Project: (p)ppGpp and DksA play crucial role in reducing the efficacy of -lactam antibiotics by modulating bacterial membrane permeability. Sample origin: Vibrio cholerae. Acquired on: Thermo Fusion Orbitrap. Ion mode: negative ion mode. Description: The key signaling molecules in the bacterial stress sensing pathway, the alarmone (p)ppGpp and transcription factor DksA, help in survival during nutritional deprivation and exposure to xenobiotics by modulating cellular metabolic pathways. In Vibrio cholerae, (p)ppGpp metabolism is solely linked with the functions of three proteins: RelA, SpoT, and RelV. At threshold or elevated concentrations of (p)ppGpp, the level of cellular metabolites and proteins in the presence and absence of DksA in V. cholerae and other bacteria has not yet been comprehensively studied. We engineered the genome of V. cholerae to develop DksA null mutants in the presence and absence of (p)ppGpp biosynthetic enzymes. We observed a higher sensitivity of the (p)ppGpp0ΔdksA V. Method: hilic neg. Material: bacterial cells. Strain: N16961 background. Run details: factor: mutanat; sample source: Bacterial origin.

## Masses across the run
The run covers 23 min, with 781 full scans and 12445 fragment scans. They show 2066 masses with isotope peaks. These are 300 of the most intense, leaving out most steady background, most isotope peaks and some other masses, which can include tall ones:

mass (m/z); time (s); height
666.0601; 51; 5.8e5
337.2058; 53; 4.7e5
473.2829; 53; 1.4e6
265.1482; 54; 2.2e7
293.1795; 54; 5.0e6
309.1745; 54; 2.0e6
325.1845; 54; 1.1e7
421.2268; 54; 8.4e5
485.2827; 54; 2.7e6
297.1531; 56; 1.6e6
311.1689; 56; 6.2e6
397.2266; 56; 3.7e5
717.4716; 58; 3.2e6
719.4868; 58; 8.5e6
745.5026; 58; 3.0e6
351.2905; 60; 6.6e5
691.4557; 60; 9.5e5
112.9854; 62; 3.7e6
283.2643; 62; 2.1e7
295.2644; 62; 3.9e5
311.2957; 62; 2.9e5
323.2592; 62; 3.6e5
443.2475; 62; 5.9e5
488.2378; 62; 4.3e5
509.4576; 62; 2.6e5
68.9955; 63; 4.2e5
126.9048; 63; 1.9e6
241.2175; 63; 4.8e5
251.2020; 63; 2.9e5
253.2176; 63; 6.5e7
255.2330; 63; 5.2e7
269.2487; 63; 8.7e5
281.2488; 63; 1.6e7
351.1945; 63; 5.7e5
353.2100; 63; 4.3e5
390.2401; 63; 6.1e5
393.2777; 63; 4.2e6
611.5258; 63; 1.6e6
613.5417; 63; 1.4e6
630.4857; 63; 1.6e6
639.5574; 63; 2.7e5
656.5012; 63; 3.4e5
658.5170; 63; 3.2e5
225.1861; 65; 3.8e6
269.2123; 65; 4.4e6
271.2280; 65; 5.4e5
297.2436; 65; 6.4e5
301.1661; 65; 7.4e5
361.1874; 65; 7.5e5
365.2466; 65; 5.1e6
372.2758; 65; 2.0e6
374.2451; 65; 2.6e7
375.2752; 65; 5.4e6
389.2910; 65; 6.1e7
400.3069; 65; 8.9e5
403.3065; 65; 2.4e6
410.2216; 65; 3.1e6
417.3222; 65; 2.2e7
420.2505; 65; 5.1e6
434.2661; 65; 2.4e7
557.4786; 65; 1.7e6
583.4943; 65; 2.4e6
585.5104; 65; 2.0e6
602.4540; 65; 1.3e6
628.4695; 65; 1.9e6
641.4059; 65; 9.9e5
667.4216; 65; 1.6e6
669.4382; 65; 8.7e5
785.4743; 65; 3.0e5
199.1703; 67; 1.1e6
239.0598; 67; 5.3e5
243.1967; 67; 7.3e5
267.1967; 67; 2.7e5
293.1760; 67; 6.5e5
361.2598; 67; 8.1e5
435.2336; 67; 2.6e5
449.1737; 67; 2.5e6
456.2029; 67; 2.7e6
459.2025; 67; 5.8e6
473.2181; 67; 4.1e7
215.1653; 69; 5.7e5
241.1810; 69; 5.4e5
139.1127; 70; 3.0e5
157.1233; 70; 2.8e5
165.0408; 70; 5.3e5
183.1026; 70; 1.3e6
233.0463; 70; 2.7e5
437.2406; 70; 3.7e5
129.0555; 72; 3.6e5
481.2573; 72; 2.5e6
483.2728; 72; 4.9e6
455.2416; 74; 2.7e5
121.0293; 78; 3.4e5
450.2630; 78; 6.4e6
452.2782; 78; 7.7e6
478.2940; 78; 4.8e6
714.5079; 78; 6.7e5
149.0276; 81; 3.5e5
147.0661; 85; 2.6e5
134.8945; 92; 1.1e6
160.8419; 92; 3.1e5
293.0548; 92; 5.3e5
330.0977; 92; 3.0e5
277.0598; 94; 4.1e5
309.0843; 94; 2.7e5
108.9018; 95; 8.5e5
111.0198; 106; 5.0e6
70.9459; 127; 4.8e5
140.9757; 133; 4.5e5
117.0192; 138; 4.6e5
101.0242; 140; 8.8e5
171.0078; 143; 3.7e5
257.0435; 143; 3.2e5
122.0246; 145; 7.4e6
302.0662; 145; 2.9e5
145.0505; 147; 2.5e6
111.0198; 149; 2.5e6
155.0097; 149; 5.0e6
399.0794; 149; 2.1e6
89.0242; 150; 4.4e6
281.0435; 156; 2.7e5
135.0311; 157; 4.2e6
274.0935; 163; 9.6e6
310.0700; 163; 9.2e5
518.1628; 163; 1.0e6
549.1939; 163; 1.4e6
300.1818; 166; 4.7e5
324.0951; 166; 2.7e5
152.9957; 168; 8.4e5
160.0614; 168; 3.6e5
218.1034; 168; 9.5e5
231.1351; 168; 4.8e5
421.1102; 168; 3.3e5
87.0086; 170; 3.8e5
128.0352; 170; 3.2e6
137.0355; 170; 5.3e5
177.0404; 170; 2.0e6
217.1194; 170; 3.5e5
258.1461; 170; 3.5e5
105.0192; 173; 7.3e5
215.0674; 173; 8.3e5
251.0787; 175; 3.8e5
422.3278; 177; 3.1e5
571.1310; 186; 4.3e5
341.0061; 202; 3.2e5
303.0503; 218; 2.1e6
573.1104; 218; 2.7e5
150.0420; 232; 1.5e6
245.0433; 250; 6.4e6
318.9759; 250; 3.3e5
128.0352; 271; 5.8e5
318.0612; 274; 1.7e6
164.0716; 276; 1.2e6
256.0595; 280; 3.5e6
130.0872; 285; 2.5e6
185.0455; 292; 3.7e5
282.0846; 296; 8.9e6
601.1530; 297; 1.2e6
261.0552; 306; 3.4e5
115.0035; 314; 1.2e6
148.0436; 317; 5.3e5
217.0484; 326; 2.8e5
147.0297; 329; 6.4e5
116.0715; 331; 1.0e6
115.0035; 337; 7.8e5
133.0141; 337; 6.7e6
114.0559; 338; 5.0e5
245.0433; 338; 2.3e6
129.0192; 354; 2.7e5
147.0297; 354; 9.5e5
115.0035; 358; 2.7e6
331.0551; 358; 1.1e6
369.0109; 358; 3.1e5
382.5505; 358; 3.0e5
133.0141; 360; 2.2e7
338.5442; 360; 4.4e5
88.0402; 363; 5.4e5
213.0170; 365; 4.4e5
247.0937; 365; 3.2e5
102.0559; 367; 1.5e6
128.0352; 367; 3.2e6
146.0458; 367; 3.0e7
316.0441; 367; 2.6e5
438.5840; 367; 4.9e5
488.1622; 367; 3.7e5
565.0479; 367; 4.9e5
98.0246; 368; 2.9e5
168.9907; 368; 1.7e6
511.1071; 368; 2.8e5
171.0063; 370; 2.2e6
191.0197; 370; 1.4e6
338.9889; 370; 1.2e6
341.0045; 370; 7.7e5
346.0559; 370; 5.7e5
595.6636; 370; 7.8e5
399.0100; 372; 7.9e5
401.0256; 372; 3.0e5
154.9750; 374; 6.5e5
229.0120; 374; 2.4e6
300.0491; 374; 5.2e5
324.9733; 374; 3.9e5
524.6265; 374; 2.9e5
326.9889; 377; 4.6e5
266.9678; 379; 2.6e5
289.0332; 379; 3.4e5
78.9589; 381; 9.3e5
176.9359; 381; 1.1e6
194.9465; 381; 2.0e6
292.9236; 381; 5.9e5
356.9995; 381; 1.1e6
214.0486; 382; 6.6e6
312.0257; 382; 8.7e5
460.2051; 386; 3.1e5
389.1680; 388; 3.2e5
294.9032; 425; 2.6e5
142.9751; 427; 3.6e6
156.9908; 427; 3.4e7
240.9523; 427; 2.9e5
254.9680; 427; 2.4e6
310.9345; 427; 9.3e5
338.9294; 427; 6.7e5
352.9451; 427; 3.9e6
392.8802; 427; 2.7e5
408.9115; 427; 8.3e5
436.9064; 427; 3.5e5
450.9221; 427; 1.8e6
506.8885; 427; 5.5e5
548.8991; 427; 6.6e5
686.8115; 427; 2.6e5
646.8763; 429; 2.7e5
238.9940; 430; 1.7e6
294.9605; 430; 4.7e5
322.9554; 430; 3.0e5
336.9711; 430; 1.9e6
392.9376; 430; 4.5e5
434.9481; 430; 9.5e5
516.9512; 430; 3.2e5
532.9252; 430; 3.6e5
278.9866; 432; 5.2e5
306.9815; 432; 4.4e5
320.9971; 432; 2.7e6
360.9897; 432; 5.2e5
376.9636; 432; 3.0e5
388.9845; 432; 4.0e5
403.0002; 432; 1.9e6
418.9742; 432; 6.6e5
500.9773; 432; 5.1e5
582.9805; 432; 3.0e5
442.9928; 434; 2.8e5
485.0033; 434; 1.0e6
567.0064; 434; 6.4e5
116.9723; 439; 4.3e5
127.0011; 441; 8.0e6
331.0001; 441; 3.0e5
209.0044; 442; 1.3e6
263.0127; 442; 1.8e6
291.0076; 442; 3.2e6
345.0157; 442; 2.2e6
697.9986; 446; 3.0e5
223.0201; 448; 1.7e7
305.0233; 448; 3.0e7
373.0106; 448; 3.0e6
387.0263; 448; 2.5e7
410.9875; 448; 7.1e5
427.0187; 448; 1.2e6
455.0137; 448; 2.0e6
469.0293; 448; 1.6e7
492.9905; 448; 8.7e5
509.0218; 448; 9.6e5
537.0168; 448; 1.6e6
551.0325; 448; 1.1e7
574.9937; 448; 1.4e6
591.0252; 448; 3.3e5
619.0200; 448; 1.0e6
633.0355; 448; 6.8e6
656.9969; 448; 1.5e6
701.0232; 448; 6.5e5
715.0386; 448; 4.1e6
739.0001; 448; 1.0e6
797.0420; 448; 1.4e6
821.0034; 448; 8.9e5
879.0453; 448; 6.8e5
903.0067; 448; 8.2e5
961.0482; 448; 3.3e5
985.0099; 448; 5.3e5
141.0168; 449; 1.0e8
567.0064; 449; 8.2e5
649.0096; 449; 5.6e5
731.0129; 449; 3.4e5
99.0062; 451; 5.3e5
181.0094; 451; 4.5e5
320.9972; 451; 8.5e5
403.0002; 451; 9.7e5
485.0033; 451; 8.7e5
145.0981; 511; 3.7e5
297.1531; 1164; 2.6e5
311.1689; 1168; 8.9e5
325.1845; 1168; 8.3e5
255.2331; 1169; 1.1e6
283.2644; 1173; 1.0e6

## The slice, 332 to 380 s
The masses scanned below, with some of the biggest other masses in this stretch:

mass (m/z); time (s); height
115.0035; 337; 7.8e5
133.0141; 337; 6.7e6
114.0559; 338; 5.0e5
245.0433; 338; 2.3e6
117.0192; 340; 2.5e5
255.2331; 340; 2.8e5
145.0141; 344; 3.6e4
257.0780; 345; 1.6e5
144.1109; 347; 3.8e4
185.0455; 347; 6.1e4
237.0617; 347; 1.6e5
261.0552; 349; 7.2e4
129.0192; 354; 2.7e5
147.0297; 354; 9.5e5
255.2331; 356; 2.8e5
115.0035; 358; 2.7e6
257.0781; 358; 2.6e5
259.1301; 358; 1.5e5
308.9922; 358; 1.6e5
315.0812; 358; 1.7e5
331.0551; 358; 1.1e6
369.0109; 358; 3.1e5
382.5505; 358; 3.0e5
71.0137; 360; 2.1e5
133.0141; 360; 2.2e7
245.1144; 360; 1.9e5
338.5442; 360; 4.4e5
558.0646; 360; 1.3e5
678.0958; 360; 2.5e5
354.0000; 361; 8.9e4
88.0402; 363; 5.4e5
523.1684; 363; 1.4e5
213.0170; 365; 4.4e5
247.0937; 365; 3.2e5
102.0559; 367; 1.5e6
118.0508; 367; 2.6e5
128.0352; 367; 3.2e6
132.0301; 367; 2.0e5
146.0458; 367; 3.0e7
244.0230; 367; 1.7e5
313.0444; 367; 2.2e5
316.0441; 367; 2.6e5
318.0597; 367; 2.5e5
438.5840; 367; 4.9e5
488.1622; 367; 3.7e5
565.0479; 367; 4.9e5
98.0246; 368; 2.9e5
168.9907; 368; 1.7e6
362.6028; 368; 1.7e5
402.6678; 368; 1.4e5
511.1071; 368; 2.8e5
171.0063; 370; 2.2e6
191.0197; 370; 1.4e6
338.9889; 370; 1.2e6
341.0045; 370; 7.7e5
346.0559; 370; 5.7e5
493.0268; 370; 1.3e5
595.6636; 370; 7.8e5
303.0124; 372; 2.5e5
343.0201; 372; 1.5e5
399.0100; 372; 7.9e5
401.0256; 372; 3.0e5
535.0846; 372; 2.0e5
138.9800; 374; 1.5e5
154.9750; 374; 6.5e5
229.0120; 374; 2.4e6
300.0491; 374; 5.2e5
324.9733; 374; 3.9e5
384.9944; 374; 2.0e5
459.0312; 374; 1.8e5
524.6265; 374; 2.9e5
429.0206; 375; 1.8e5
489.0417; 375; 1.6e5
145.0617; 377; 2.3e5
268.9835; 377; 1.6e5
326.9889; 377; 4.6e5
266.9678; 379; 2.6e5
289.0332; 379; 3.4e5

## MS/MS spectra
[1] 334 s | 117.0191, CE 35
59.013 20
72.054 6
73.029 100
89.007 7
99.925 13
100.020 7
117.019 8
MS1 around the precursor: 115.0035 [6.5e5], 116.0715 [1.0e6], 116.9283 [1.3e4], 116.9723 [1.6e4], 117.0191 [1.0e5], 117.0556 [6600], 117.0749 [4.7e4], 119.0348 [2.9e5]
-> The ion is C4H5O4-.
Peak assignments: 117.019: C4H5O4- precursor; 73.029: C3H5O2- (CO2 lost); 59.013: C2H3O2- (C2H2O2 lost)

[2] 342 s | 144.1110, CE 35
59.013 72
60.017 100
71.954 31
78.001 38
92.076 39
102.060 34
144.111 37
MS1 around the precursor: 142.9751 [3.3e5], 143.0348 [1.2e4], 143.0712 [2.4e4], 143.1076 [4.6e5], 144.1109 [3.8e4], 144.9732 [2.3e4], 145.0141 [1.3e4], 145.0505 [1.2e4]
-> The ion is C8H15O2-. What was isolated is the M+1 isotope of that ion.

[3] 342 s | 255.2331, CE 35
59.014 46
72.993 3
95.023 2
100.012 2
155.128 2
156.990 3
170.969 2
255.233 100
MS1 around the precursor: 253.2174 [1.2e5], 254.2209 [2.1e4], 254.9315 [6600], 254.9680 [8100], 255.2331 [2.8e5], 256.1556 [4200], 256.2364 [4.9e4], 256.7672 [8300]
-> Likely formula C16H32O2 ([M-H]-, ion C16H31O2-). This scan alone may not settle the call.
Possible structures for C16H32O2 [M-H]- (probability): Tetradecyl acetate, CCCCCCCCCCCCCCOC(C)=O: 0.11; tetradecan-2-yl acetate, CCCCCCCCCCCCC(C)OC(C)=O: 0.03; other: 0.86
Peak assignments: 255.233: C16H31O2- precursor; 59.014: C2H3O2- (C14H28 lost)

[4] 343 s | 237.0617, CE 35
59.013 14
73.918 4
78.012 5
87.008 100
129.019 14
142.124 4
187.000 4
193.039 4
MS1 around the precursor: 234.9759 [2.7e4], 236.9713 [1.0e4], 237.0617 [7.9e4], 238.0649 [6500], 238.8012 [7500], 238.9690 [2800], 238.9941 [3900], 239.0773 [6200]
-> The ion is C8H13O8-.
Possible structures for C8H14O8 [M-H]- (probability): 3-Deoxy-manno-oct-2-ulosonic acid, O=C(O)C1(O)CC(O)C(O)C(C(O)CO)O1: 0.31; O=C(O)C(=O)CC(O)C(O)C(O)C(O)CO: 0.25; other: 0.44
Peak assignments: 129.019: C5H5O4- (C3H8O4 lost); 87.008: C3H3O3- (C5H10O5 lost); 59.013: C2H3O2- (C6H10O6 lost)

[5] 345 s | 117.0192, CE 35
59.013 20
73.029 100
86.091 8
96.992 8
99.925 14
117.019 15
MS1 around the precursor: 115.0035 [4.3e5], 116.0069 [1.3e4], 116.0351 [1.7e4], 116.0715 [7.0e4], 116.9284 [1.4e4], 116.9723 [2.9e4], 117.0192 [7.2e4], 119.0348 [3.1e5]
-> The ion is C4H5O4-.
Peak assignments: 117.019: C4H5O4- precursor; 73.029: C3H5O2- (CO2 lost); 59.013: C2H3O2- (C2H2O2 lost)

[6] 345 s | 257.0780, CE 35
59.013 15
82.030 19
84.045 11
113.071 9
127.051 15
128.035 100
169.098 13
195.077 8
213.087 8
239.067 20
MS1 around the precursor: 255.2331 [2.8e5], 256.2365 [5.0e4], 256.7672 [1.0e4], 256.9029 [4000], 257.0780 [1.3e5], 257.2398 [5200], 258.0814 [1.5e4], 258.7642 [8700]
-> The ion is C10H13N2O6-. Likely class: Carboxylic acids and derivatives.
Peak assignments: 239.067: C10H11N2O5- (H2O lost); 213.087: C9H13N2O4- (CO2 lost); 195.077: C9H11N2O3- (CH2O3 lost); 169.098: C8H13N2O2- (C2O4 lost); 128.035: C5H6NO3- (C5H7NO3 lost); 127.051: C5H7N2O2- (C5H6O4 lost); 113.071: C5H9N2O- (C5H4O5 lost); 84.045: C4H6NO- (C6H7NO5 lost); 82.030: C4H4NO- (C6H9NO5 lost); 59.013: C2H3O2- (C8H10N2O4 lost)

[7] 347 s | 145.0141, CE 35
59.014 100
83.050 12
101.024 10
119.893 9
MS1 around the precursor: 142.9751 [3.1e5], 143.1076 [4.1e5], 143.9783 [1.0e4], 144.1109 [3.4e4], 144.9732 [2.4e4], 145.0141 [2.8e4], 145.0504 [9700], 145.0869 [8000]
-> The ion is C5H5O5-.
Peak assignments: 101.024: C4H5O3- (CO2 lost); 59.014: C2H3O2- (C3H2O3 lost)

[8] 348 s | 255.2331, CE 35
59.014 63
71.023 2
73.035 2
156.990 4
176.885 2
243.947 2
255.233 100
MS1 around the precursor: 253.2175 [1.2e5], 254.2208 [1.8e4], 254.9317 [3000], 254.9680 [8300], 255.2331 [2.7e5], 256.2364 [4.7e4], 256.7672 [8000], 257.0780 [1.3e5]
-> The ion is C16H31O2-.
Possible structures for C16H32O2 [M-H]- (probability): tetradecan-2-yl acetate, CCCCCCCCCCCCC(C)OC(C)=O: 0.09; Tetradecyl acetate, CCCCCCCCCCCCCCOC(C)=O: 0.07; tetradecan-7-yl acetate, CCCCCCCC(CCCCCC)OC(C)=O: 0.05; tetradecan-6-yl acetate, CCCCCCCCC(CCCCC)OC(C)=O: 0.05; other: 0.74
Peak assignments: 255.233: C16H31O2- precursor; 59.014: C2H3O2- (C14H28 lost)

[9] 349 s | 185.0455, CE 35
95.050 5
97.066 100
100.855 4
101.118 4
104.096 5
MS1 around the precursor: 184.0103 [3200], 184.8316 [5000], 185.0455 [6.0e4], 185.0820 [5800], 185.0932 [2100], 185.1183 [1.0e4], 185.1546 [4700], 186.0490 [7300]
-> Likely formula C8H10O5 ([M-H]-, ion C8H9O5-).
Possible structures for C8H10O5 [M-H]- (probability): 3-(2-hydroxy-4-methyl-5-oxo-2H-furan-3-yl)propanoic acid, CC1=C(CCC(=O)O)C(O)OC1=O: 0.10; other: 0.90
Peak assignments: 97.066: C6H9O- (C2O4 lost); 95.050: C6H7O- (C2H2O4 lost)

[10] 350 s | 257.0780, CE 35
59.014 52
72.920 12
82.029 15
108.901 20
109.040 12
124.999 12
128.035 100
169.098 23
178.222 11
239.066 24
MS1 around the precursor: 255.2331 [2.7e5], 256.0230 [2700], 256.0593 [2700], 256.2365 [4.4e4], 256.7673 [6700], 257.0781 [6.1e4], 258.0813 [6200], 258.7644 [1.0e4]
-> The ion is C10H13N2O6-. Likely class: Carboxylic acids and derivatives.
Peak assignments: 239.066: C10H11N2O5- (H2O lost); 169.098: C8H13N2O2- (C2O4 lost); 128.035: C5H6NO3- (C5H7NO3 lost); 124.999: C4HN2O3- (C6H12O3 lost); 109.040: C5H5N2O- (C5H8O5 lost); 82.029: C4H4NO- (C6H9NO5 lost); 59.014: C2H3O2- (C8H10N2O4 lost)

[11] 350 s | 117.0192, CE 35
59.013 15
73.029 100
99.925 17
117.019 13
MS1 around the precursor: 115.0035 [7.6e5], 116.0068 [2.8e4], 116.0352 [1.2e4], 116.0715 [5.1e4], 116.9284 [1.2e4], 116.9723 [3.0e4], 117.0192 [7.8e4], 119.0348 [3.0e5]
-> The ion is C4H5O4-.
Peak assignments: 117.019: C4H5O4- precursor; 73.029: C3H5O2- (CO2 lost); 59.013: C2H3O2- (C2H2O2 lost)

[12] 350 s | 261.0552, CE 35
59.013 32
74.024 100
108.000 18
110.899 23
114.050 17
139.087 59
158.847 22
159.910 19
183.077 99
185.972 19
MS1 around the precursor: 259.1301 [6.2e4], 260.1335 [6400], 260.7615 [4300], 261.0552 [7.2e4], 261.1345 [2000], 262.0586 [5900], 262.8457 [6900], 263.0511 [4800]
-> Likely formula C9H14N2O5S ([M-H]-, ion C9H13N2O5S-).
Possible structures for C9H14N2O5S [M-H]- (probability): O=C(O)CNC(=O)C1CCSCC(C(=O)O)N1 (in silico): 0.13; O=C(O)C(CS)NC(=O)C1CCCN1C(=O)O (in silico): 0.04; other: 0.83
Peak assignments: 183.077: C8H11N2O3- (CH2O2S lost); 139.087: C7H11N2O- (C2H2O4S lost); 74.024: C2H4NO2- (C7H9NO3S lost); 59.013: C2H3O2-

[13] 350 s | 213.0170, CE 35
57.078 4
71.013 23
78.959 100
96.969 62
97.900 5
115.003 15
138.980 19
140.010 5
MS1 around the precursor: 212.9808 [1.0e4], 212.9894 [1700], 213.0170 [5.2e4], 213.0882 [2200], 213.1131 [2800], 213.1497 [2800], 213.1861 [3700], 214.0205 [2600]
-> The ion is C5H10O7P-.
Peak assignments: 138.980: C2H4O5P- (C3H6O2 lost); 115.003: C4H3O4-; 96.969: H2O4P- (C5H8O3 lost); 78.959: O3P- (C5H10O4 lost); 71.013: C3H3O2- (C2H7O5P lost)

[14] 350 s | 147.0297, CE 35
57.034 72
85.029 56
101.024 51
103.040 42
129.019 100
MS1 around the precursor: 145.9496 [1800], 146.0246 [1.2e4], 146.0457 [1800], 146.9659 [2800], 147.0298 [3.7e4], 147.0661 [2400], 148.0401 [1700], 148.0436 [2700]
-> 2-Hydroxyglutaric acid, C5H8O5, [M-H]-, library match (level 2). SMILES O=C(O)CCC(O)C(=O)O Alternative with the same formula: 3-Hydroxyglutaric acid (O=C(O)CC(O)CC(=O)O). Compound class: Organic acids and derivatives / Hydroxy acids and derivatives.
Peak assignments: 129.019: C5H5O4- (H2O lost); 103.040: C4H7O3- (CO2 lost); 101.024: C4H5O3- (CH2O2 lost); 85.029: C4H5O2- (CH2O3 lost); 57.034: C3H5O- (C2H2O4 lost)

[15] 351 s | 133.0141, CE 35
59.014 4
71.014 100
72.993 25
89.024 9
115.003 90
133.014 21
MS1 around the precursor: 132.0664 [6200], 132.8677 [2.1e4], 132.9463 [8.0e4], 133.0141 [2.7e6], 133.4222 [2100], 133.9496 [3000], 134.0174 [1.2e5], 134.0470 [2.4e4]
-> The ion is C4H5O5-. Likely class: Hydroxy acids and derivatives.
Peak assignments: 133.014: C4H5O5- precursor; 115.003: C4H3O4- (H2O lost); 89.024: C3H5O3- (CO2 lost); 72.993: C2HO3- (C2H4O2 lost); 71.014: C3H3O2- (CH2O3 lost); 59.014: C2H3O2- (C2H2O3 lost)

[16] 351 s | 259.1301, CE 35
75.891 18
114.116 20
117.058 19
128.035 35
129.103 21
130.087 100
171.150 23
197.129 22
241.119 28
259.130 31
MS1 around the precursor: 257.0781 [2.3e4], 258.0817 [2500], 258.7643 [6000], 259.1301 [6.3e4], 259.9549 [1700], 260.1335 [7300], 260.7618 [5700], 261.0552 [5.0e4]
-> Likely formula C11H20N2O5 ([M-H]-, ion C11H19N2O5-). Likely class: Carboxylic acids and derivatives.
Possible structures for C11H20N2O5 [M-H]- (probability): Glu-Leu, CC(C)CC(NC(=O)C(N)CCC(=O)O)C(=O)O: 0.21; glutamylisoleucine, CCC(C)C(NC(=O)C(N)CCC(=O)O)C(=O)O: 0.11; other: 0.68
Peak assignments: 259.130: C11H19N2O5- precursor; 241.119: C11H17N2O4- (H2O lost); 197.129: C10H17N2O2- (CH2O3 lost); 171.150: C9H19N2O- (C2O4 lost); 130.087: C6H12NO2- (C5H7NO3 lost); 129.103: C6H13N2O- (C5H6O4 lost); 128.035: C5H6NO3- (C6H13NO2 lost); 117.058: C8H7N-•

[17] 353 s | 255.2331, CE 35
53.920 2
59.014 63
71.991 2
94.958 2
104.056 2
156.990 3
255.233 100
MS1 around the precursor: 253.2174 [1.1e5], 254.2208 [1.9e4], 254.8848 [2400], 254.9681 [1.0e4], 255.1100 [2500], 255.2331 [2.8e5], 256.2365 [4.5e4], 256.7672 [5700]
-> The ion is C16H31O2-.
Possible structures for C16H32O2 [M-H]- (probability): tetradecan-2-yl acetate, CCCCCCCCCCCCC(C)OC(C)=O: 0.08; Tetradecyl acetate, CCCCCCCCCCCCCCOC(C)=O: 0.06; tetradecan-7-yl acetate, CCCCCCCC(CCCCCC)OC(C)=O: 0.05; tetradecan-6-yl acetate, CCCCCCCCC(CCCCC)OC(C)=O: 0.05; other: 0.76
Peak assignments: 255.233: C16H31O2- precursor; 59.014: C2H3O2- (C14H28 lost)

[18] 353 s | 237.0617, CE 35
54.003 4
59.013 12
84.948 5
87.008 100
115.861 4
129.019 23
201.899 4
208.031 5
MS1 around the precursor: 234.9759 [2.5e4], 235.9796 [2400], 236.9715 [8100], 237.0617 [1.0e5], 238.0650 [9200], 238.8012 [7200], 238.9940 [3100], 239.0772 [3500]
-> The ion is C8H13O8-.
Possible structures for C8H14O8 [M-H]- (probability): 3-Deoxy-manno-oct-2-ulosonic acid, O=C(O)C1(O)CC(O)C(O)C(C(O)CO)O1: 0.31; O=C(O)C(=O)CC(O)C(O)C(O)C(O)CO: 0.25; other: 0.44
Peak assignments: 129.019: C5H5O4- (C3H8O4 lost); 87.008: C3H3O3- (C5H10O5 lost); 59.013: C2H3O2- (C6H10O6 lost)

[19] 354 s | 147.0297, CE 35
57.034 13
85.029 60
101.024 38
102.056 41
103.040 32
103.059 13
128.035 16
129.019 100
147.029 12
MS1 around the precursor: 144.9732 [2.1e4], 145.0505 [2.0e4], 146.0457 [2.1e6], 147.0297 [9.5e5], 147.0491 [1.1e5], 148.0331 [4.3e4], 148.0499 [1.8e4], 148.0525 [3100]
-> The ion is C5H7O5-.
Peak assignments: 147.029: C5H7O5- precursor; 129.019: C5H5O4- (H2O lost); 103.040: C4H7O3- (CO2 lost); 101.024: C4H5O3- (CH2O2 lost); 85.029: C4H5O2- (CH2O3 lost); 57.034: C3H5O- (C2H2O4 lost)

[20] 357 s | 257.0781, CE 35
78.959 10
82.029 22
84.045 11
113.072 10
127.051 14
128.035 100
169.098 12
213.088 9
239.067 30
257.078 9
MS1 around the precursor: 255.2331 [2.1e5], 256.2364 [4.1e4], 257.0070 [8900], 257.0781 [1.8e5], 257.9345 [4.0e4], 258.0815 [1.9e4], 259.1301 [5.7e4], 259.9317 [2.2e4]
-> The ion is C10H13N2O6-. Likely class: Carboxylic acids and derivatives.
Peak assignments: 257.078: C10H13N2O6- precursor; 239.067: C10H11N2O5- (H2O lost); 213.088: C9H13N2O4- (CO2 lost); 169.098: C8H13N2O2- (C2O4 lost); 128.035: C5H6NO3- (C5H7NO3 lost); 127.051: C5H7N2O2- (C5H6O4 lost); 113.072: C5H9N2O- (C5H4O5 lost); 84.045: C4H6NO- (C6H7NO5 lost); 82.029: C4H4NO- (C6H9NO5 lost)

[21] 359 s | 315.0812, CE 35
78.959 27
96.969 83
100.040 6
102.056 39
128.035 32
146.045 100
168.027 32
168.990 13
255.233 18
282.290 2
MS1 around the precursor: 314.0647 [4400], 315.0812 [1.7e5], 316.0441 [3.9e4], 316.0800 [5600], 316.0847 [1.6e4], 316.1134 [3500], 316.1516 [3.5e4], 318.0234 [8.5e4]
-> The ion is C10H16N2NaO8-. Another ion of the same compound would help confirm this.
Peak assignments: 168.027: C5H7NNaO4- (C5H9NO4 lost); 146.045: C5H8NO4- (C5H8NNaO4 lost); 128.035: C5H6NO3- (C5H10NNaO5 lost); 102.056: C4H8NO2-; 100.040: C4H6NO2-

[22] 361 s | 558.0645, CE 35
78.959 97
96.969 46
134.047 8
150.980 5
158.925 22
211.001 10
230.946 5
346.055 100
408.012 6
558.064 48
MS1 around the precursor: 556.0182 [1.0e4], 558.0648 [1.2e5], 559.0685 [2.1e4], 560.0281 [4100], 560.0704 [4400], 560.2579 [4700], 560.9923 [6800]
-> C15H23N5O14P2, seen as [M-H]-. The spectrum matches Adenosine 5'-diphosphoribose, Nc1ncnc2c1ncn2C1OC(COP(=O)(O)OP(=O)(O)OCC2OC(O)C(O)C2O)C(O)C1O (MSI level 2). Ambiguous: Nc1ncnc2c1ncn2C1OC(COP(=O)(O)OP(=O)(O)OCC(O)C(O)C(O)C=O)C(O)C1O fits too.
Peak assignments: 558.064: C15H22N5O14P2- precursor; 211.001: C5H8O7P-; 150.980: C3H4O5P-; 134.047: C5H4N5-; 96.969: H2O4P-; 78.959: O3P-

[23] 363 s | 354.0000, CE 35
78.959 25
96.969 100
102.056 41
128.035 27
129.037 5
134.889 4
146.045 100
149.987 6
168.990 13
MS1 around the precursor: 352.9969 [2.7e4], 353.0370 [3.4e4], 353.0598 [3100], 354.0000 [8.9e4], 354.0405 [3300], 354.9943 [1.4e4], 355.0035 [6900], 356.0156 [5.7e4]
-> Ranked ion formulas (unconfirmed): C6H14NO12P2-, score 0.63. Assuming C6H14NO12P2-: assigned product ions: 168.990 C3H6O6P-, 146.045 C5H8NO4-, 128.035 C5H6NO3-, 102.056 C4H8NO2-, 96.969 H2O4P-, 78.959 O3P-.

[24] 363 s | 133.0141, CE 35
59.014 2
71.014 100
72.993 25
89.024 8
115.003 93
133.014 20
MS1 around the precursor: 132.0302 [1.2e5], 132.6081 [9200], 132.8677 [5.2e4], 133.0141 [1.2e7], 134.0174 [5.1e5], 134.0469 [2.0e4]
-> The ion is C4H5O5-.
Peak assignments: 133.014: C4H5O5- precursor; 115.003: C4H3O4- (H2O lost); 89.024: C3H5O3- (CO2 lost); 72.993: C2HO3- (C2H4O2 lost); 71.014: C3H3O2- (CH2O3 lost)

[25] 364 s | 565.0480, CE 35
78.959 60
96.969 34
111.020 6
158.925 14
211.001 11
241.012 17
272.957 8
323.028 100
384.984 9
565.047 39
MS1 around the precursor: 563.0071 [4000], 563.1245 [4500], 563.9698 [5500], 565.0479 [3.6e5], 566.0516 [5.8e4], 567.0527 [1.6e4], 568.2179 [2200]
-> C15H24N2O17P2, seen as [M-H]-. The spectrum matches Uridine diphosphate glucose, c1cc(O)nc(=O)n1C1OC(COP(=O)(O)OP(=O)(O)OC2OC(CO)C(O)C(O)C2O)C(O)C1O (MSI level 2). Regioisomers cannot be ruled out by MS2. Class: Nucleosides, nucleotides, and analogues > Pyrimidine nucleotides.
Peak assignments: 565.047: C15H23N2O17P2- precursor; 241.012: C6H10O8P-; 211.001: C5H8O7P-; 111.020: C4H3N2O2-; 96.969: H2O4P-; 78.959: O3P-

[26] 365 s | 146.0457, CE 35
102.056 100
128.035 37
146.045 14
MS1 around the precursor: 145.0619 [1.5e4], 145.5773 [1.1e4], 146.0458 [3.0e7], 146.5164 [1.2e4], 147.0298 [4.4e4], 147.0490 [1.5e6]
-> The ion is C5H8NO4-. Likely class: Carboxylic acids and derivatives.
Peak assignments: 146.045: C5H8NO4- precursor; 128.035: C5H6NO3- (H2O lost); 102.056: C4H8NO2- (CO2 lost)

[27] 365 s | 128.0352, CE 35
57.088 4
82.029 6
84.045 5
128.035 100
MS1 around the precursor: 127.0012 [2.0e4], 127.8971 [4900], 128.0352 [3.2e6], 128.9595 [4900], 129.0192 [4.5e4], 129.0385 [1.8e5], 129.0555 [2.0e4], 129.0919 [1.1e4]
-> Comes out with scan 26, whose fragments include this mass, so it may be a piece broken off in the ion source. Without that clue: The ion is C5H6NO3-.
Peak assignments: 128.035: C5H6NO3- precursor; 84.045: C4H6NO- (CO2 lost); 82.029: C4H4NO- (CH2O2 lost)

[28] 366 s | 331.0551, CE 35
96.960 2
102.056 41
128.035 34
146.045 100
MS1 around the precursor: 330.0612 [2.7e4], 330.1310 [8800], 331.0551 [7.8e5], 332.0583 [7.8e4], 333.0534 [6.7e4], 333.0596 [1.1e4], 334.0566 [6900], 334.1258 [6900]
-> The ion is C8H16N2O10P-. Another ion of the same compound would help confirm this.
Peak assignments: 146.045: C5H8NO4- (C3H8NO6P lost); 128.035: C5H6NO3-; 102.056: C4H8NO2-

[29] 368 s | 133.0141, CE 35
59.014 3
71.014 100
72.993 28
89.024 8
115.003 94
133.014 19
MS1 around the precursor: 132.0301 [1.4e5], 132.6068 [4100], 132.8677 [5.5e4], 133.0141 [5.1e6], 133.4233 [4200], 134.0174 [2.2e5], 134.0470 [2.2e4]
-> The ion is C4H5O5-. Likely class: Hydroxy acids and derivatives.
Peak assignments: 133.014: C4H5O5- precursor; 115.003: C4H3O4- (H2O lost); 89.024: C3H5O3- (CO2 lost); 72.993: C2HO3- (C2H4O2 lost); 71.014: C3H3O2- (CH2O3 lost)

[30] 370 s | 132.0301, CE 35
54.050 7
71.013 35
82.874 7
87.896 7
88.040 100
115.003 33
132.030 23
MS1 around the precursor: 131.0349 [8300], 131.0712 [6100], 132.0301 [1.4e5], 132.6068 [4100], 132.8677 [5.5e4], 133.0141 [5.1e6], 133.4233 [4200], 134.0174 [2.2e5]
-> C4H7NO4, seen as [M-H]-; assigned to Aspartic acid, NC(CC(=O)O)C(=O)O. Likely class: Carboxylic acids and derivatives.
Possible structures for C4H7NO4 [M-H]- (probability): Aspartic acid, NC(CC(=O)O)C(=O)O: 0.96; other: 0.04
Peak assignments: 132.030: C4H6NO4- precursor; 115.003: C4H3O4- (NH3 lost); 88.040: C3H6NO2- (CO2 lost); 71.013: C3H3O2- (CH3NO2 lost)

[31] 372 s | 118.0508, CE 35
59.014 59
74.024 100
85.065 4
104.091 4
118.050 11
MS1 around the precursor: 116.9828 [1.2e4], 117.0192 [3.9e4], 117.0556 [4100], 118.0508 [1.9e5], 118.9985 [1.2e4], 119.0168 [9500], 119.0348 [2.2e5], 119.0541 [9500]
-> Likely formula C4H9NO3 ([M-H]-, ion C4H8NO3-).
Possible structures for C4H9NO3 [M-H]- (probability): .gamma.-Amino-.beta.-hydroxybutyric acid, NCC(O)CC(=O)O: 0.26; threonine, CC(O)C(N)C(=O)O: 0.05; 4-amino-3,3-dihydroxybutan-2-one, CC(=O)C(O)(O)CN: 0.03; other: 0.66
Peak assignments: 118.050: C4H8NO3- precursor; 74.024: C2H4NO2- (C2H4O lost); 59.014: C2H3O2- (C2H5NO lost)

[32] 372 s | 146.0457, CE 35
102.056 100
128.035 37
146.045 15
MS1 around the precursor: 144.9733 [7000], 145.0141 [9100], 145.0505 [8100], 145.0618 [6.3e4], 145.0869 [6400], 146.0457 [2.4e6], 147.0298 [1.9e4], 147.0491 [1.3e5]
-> The ion is C5H8NO4-. Likely class: Carboxylic acids and derivatives.
Peak assignments: 146.045: C5H8NO4- precursor; 128.035: C5H6NO3- (H2O lost); 102.056: C4H8NO2- (CO2 lost)

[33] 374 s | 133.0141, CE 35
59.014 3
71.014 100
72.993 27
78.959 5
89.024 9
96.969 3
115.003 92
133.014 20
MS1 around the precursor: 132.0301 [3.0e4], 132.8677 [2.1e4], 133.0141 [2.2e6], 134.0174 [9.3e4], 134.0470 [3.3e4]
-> The ion is C4H5O5-. Likely class: Hydroxy acids and derivatives.
Peak assignments: 133.014: C4H5O5- precursor; 115.003: C4H3O4- (H2O lost); 89.024: C3H5O3- (CO2 lost); 72.993: C2HO3- (C2H4O2 lost); 71.014: C3H3O2- (CH2O3 lost)

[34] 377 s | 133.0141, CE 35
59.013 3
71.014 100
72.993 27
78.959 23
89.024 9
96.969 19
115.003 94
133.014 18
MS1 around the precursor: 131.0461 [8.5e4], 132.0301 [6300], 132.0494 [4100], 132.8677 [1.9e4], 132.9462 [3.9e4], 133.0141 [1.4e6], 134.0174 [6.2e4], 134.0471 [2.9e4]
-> The ion is C4H5O5-.
Peak assignments: 133.014: C4H5O5- precursor; 115.003: C4H3O4- (H2O lost); 89.024: C3H5O3- (CO2 lost); 72.993: C2HO3- (C2H4O2 lost); 71.014: C3H3O2- (CH2O3 lost)

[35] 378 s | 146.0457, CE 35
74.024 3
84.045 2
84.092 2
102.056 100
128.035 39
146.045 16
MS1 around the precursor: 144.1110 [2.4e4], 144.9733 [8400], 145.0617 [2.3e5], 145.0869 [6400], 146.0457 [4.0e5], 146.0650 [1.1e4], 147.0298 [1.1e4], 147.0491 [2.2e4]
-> The ion is C5H8NO4-. Likely class: Carboxylic acids and derivatives.
Peak assignments: 146.045: C5H8NO4- precursor; 128.035: C5H6NO3- (H2O lost); 102.056: C4H8NO2- (CO2 lost)

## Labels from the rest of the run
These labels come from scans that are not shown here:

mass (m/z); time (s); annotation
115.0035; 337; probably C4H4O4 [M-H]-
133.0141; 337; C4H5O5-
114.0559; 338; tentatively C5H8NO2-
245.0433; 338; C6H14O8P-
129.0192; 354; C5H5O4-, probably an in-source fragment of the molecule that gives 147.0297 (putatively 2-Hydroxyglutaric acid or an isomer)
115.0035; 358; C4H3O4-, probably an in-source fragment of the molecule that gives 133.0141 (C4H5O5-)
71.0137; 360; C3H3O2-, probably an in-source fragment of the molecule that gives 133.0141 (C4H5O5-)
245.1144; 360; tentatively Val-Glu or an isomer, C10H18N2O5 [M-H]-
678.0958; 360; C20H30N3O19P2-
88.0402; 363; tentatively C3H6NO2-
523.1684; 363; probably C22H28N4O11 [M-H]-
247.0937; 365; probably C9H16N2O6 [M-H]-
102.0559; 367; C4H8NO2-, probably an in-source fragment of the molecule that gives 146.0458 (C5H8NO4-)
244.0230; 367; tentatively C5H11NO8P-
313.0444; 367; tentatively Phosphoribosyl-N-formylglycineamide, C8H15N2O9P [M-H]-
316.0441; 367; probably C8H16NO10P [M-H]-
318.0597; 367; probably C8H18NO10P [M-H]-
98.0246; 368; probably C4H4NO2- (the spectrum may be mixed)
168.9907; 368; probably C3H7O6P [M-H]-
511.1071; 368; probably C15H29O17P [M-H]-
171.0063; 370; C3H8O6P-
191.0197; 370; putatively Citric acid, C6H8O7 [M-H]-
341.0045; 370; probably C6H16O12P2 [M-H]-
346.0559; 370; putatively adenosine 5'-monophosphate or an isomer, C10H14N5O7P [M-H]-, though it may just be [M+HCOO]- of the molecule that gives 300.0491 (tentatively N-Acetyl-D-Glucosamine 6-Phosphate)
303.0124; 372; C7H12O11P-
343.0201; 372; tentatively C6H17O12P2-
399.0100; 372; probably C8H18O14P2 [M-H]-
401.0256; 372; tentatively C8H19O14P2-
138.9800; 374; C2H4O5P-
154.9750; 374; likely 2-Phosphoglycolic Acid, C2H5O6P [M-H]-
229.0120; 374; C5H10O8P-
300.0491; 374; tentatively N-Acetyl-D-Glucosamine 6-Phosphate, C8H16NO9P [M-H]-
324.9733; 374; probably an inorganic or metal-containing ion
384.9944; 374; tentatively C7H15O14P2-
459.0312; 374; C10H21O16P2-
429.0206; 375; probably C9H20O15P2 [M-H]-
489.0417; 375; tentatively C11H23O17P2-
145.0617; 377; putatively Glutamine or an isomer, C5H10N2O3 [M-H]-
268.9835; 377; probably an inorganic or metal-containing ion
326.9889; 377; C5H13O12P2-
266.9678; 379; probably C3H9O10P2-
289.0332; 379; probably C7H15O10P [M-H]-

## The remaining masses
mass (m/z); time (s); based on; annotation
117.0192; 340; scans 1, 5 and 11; C4H5O4-
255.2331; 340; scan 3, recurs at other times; probably C16H32O2 [M-H]- (perhaps background, or a peak's tail)
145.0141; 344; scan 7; C5H5O5-
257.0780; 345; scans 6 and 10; C10H13N2O6-
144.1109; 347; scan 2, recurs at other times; perhaps an isotope peak of C8H15O2- (perhaps background, or a peak's tail)
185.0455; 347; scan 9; probably C8H10O5 [M-H]-
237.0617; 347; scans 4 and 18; C8H13O8-
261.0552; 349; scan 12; probably C9H14N2O5S [M-H]-
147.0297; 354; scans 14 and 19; putatively 2-Hydroxyglutaric acid or an isomer, C5H8O5 [M-H]-
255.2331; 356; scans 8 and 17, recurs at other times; C16H31O2- (perhaps background, or a peak's tail)
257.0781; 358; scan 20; C10H13N2O6-
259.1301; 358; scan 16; probably C11H20N2O5 [M-H]-
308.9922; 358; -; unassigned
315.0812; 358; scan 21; probably C10H16N2NaO8-
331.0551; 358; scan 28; probably C8H16N2O10P-
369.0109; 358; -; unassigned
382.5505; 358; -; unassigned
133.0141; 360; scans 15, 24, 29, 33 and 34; C4H5O5-
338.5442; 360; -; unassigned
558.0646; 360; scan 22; putatively Adenosine 5'-diphosphoribose or an isomer, C15H23N5O14P2 [M-H]-
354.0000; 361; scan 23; unassigned
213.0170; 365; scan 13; C5H10O7P-
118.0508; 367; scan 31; probably C4H9NO3 [M-H]-
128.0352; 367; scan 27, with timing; C5H6NO3-, probably an in-source fragment of the molecule that gives 146.0458 (C5H8NO4-)
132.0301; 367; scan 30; Aspartic acid, C4H7NO4 [M-H]-
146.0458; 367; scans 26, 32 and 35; C5H8NO4-
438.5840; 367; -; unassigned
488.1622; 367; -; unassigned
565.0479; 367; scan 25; putatively Uridine diphosphate glucose or an isomer, C15H24N2O17P2 [M-H]-
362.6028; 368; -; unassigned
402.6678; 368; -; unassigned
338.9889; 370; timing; probably [2M-H]- of the molecule that gives 168.9907 (C3H7O6P)
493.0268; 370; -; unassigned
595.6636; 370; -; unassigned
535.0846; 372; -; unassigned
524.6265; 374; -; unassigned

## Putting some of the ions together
- At 354 s, 2 masses probably come from one molecule, putatively 2-Hydroxyglutaric acid or an isomer (C5H8O5): 147.0297 [M-H]- and 129.0192 fragment.
- At 368 s, 2 masses probably come from one molecule, C3H7O6P: 168.9907 [M-H]- and 338.9889 [2M-H]-.